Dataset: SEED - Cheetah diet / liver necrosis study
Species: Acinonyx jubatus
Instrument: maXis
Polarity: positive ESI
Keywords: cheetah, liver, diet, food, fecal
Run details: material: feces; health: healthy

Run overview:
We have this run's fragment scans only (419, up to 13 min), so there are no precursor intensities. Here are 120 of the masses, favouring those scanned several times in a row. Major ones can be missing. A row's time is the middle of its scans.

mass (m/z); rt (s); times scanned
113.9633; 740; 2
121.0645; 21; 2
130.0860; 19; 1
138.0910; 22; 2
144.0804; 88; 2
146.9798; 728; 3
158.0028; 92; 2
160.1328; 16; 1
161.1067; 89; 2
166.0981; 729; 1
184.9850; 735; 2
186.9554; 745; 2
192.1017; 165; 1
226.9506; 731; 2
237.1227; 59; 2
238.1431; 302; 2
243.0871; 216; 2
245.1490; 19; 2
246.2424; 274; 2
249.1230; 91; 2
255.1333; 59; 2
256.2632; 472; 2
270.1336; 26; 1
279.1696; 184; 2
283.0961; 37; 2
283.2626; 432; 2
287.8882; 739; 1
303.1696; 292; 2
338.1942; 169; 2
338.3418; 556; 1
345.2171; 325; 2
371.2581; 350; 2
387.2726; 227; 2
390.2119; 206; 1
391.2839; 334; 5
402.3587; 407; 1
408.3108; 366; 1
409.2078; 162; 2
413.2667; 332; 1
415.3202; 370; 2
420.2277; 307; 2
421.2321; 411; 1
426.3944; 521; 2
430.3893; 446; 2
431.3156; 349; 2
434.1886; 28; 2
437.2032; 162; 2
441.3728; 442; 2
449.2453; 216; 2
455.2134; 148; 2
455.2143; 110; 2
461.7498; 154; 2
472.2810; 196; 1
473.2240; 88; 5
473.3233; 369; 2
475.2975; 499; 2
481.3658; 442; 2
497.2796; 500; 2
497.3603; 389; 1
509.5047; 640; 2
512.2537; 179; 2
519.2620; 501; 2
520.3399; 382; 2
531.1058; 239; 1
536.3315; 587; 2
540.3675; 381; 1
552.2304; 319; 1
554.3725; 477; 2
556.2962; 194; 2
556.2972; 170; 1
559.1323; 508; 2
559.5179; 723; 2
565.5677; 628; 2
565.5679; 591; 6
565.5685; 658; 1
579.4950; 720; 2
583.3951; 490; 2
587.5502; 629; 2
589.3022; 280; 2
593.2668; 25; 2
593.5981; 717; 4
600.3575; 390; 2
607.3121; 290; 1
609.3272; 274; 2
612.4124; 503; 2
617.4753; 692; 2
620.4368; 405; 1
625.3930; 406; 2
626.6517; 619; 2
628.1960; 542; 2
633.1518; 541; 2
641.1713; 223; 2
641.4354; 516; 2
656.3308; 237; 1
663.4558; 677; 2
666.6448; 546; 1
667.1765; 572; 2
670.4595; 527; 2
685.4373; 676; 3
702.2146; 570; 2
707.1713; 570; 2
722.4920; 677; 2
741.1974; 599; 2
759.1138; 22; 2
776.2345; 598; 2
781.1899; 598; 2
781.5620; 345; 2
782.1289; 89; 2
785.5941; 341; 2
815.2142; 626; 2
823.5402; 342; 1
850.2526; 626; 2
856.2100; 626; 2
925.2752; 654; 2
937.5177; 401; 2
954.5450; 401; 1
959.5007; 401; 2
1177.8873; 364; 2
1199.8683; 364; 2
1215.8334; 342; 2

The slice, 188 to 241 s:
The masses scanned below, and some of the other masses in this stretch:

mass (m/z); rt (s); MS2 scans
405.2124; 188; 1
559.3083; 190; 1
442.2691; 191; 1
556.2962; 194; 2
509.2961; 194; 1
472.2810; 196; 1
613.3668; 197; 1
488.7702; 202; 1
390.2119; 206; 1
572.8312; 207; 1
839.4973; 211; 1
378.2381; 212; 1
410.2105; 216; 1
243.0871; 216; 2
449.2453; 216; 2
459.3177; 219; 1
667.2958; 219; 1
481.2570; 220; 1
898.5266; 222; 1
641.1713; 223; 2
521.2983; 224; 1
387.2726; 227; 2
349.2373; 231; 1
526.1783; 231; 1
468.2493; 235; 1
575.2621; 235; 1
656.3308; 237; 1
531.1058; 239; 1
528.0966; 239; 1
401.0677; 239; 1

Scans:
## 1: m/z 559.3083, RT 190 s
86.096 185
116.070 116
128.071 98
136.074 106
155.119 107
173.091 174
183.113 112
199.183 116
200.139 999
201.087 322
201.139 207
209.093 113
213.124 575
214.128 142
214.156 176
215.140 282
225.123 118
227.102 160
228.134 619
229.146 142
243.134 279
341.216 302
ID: Ion C24H43N6O9+, likely [M+H]+ of C24H42N6O9; structure open.
Annotated peaks: 86.096 C5H12N+ | 116.070 C5H10NO2+ | 136.074 C6H8N4+• | 173.091 C7H13N2O3+ | 183.113 C9H15N2O2+ | 200.139 C9H18N3O2+ | 201.087 C8H13N2O4+ | 201.139 C13H17N2+ | 209.093 C13H11N3+• | 213.124 C10H17N2O3+ | 215.140 C13H17N3+• | 225.123 C11H17N2O3+ | 228.134 C10H18N3O3+ | 229.146 C15H19NO+•

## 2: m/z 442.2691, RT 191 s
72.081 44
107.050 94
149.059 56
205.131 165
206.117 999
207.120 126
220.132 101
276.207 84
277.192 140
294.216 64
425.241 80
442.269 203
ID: Ion C25H36N3O4+, likely [M+H]+ of C25H35N3O4; structure open.
Annotated peaks: 72.081 C4H10N+ | 107.050 C7H7O+ | 149.059 C9H9O2+ | 206.117 C12H16NO2+ | 220.132 C13H18NO2+ | 276.207 C16H26N3O+ | 294.216 C16H28N3O2+ | 425.241 C25H33N2O4+ (loss of NH3) | 442.269 C25H36N3O4+ precursor
Ranked candidates for C25H35N3O4 [M+H]+: NCCCCN(CCCNC(=O)CCc1ccc(O)cc1)C(=O)CCc1ccc(O)cc1 (in silico), p=0.11 | O=C(CCc1ccc(O)cc1)NCCCCNCCCNC(=O)CCc1ccc(O)cc1 (in silico), p=0.05 | none of these, p=0.84

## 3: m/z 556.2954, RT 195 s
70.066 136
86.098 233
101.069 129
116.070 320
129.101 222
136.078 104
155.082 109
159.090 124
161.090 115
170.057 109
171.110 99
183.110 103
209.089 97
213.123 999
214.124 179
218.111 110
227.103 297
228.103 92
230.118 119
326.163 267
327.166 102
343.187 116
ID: Ion C25H42N5O9+, likely [M+H]+ of C25H41N5O9; structure open. A better scan would help confirm this.
Annotated peaks: 70.066 C4H8N+ | 116.070 C5H10NO2+ | 155.082 C7H11N2O2+ | 159.090 C10H11N2+ | 183.110 C7H13N5O+• | 213.123 C10H17N2O3+ | 227.103 C10H15N2O4+ | 230.118 C14H16NO2+
Ranked candidates for C25H41N5O9 [M+H]+: CC(=O)NC(C(=O)NC(C(=O)NC(C(=O)N1CCCC1C(=O)N1CCCC1C(=O)O)C(C)C)C(C)O)C(C)O (in silico), p=0.17 | none of these, p=0.83

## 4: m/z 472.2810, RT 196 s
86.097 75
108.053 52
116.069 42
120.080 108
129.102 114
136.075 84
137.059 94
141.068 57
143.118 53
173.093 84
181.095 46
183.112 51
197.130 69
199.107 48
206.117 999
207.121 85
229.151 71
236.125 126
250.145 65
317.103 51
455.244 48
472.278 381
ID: Ion C26H38N3O5+, likely [M+H]+ of C26H37N3O5; structure open. Class: Phenols.
Annotated peaks: 86.097 C5H12N+ | 120.080 C8H10N+ | 129.102 C6H13N2O+ | 136.075 C8H10NO+ | 137.059 C8H9O2+ | 143.118 C7H15N2O+ | 183.112 C9H15N2O2+ | 199.107 C9H15N2O3+ | 206.117 C12H16NO2+ | 472.278 C26H38N3O5+ precursor
Ranked candidates for C26H37N3O5 [M+H]+: COc1cc(CCC(=O)NCCCCNCCCNC(=O)CCc2ccc(O)cc2)ccc1O (in silico), p=0.17 | COc1cc(CCC(=O)NCCCCNCCCNC(=O)CCc2cccc(O)c2)ccc1O (in silico), p=0.03 | none of these, p=0.80

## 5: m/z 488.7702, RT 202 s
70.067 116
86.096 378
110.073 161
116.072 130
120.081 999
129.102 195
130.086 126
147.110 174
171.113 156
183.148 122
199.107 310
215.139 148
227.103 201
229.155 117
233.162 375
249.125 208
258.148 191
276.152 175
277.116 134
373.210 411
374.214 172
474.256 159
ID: Low-mass fragments fit 130.086 C6H12NO2+, 129.102 C6H13N2O+, 120.081 C8H10N+, 86.096 C5H12N+. No confident formula. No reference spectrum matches.

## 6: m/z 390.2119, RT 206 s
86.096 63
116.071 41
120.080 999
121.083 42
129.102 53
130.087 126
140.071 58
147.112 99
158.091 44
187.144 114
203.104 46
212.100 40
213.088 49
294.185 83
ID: Low-mass fragments fit 147.112 C6H15N2O2+, 130.087 C6H12NO2+, 129.102 C6H13N2O+, 120.080 C8H10N+, 86.096 C5H12N+. No confident formula. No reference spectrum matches.

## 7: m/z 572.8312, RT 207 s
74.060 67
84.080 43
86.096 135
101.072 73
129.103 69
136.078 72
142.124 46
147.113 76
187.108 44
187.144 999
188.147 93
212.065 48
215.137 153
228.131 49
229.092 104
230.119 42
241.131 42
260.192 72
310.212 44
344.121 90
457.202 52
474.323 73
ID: Low-mass fragments fit 147.113 C6H15N2O2+, 86.096 C5H12N+, 74.060 C3H8NO+. No confident formula. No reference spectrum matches.

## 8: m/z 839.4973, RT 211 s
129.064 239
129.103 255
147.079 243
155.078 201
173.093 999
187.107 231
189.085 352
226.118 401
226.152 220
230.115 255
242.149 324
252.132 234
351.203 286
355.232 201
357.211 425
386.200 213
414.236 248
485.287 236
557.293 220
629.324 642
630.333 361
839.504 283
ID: Low-mass fragments fit 129.103 C6H13N2O+. No confident formula. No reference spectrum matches.

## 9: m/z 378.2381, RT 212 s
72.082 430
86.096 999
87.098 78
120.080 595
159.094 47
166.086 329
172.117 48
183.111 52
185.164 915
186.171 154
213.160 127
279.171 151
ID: Ion C20H32N3O4+, likely [M+H]+ of C20H31N3O4; structure open.
Annotated peaks: 86.096 C5H12N+ | 120.080 C8H10N+ | 166.086 C9H12NO2+ | 185.164 C10H21N2O+ | 213.160 C11H21N2O2+ | 279.171 C18H21N3+•
Ranked candidates for C20H31N3O4 [M+H]+: Val-Leu-Phe, CC(C)CC(NC(=O)C(N)C(C)C)C(=O)NC(Cc1ccccc1)C(=O)O, p=0.19 | Val-Ile-Phe, CCC(C)C(NC(=O)C(N)C(C)C)C(=O)NC(Cc1ccccc1)C(=O)O, p=0.08 | none of these, p=0.73

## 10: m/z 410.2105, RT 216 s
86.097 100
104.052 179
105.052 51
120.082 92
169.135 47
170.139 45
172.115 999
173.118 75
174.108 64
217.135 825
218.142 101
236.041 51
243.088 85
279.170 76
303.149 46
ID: Ion C20H32N3O4S+, likely [M+H]+ of C20H31N3O4S; structure open.
Annotated peaks: 86.097 C5H12N+ | 104.052 C4H10NS+ | 172.115 C9H18NS+ | 217.135 C10H21N2OS+ | 279.170 C15H23N2O3+

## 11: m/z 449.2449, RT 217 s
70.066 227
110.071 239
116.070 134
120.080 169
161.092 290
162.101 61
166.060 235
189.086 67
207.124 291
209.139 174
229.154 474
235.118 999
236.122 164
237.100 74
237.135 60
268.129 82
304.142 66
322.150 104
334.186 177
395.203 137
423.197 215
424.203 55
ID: Reads as magnesium adduct ion (MgC17H37N4O8+).

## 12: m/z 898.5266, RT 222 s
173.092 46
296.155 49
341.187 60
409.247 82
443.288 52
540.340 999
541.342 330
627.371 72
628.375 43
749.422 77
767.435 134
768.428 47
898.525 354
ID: Tentative composition C41H72N9O13+.
Annotated peaks: 173.092 C7H13N2O3+ | 296.155 C9H22N5O6+ | 898.525 C41H72N9O13+ precursor

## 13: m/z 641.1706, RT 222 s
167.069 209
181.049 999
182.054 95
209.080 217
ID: Tentative composition C28H33O17+.
Annotated peaks: 167.069 C9H11O3+ | 181.049 C9H9O4+ | 209.080 C11H13O4+

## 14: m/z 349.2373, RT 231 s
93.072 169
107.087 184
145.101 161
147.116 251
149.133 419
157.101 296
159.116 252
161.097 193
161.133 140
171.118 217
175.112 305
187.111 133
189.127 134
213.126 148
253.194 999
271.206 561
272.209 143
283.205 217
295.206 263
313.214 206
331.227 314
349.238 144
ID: Ion C21H33O4+, likely [M+H]+ of C21H32O4; structure open.
Annotated peaks: 145.101 C11H13+ | 147.116 C11H15+ | 149.133 C11H17+ | 157.101 C12H13+ | 159.116 C12H15+ | 161.133 C12H17+ | 175.112 C12H15O+ | 187.111 C13H15O+ | 189.127 C13H17O+ | 253.194 C19H25+ | 271.206 C19H27O+ (loss of C2H6O3) | 283.205 C20H27O+ | 295.206 C21H27O+ (loss of 3 H2O) | 313.214 C21H29O2+ (loss of 2 H2O) | 331.227 C21H31O3+ (loss of H2O) | 349.238 C21H33O4+ precursor
Ranked candidates for C21H32O4 [M+H]+: CC(=O)C1(O)CCC2C3CCC4CC(O)CCC4(C)C3C(=O)CC21C, p=0.44 | Alfadolone, CC12CC(=O)C3C(CCC4CC(O)CCC43C)C1CCC2C(=O)CO, p=0.30 | CC(=O)C1(O)CCC2C3CC(=O)C4CC(O)CCC4(C)C3CCC21C, p=0.06 | none of these, p=0.20

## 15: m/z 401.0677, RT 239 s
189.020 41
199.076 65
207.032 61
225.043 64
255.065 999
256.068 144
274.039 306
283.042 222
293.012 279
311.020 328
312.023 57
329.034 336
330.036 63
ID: Likely siloxane background ion. A better scan would help confirm this.

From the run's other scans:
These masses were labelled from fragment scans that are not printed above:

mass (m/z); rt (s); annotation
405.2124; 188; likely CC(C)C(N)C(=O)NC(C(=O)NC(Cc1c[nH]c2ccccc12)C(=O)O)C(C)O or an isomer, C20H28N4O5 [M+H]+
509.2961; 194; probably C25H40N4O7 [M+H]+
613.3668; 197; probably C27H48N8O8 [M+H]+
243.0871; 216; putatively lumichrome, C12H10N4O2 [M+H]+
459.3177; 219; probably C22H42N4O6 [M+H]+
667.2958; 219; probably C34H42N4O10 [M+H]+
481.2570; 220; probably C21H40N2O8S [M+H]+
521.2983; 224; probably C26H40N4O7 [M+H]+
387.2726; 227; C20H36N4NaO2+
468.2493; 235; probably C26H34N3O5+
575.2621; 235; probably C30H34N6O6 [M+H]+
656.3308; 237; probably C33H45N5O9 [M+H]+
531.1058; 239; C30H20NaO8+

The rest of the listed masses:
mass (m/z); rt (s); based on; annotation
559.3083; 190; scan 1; probably C24H42N6O9 [M+H]+
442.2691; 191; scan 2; probably C25H35N3O4 [M+H]+
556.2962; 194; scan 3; probably C25H41N5O9 [M+H]+
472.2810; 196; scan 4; probably C26H37N3O5 [M+H]+
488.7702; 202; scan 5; unknown
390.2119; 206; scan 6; unknown
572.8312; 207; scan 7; unknown
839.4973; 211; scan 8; unknown
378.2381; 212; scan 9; probably C20H31N3O4 [M+H]+
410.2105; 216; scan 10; probably C20H31N3O4S [M+H]+
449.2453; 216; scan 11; probably a magnesium adduct ion
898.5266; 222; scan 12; tentatively C41H72N9O13+
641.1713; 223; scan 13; tentatively C28H33O17+
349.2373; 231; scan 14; probably C21H32O4 [M+H]+
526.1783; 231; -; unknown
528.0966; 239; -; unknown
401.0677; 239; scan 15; probably a siloxane background ion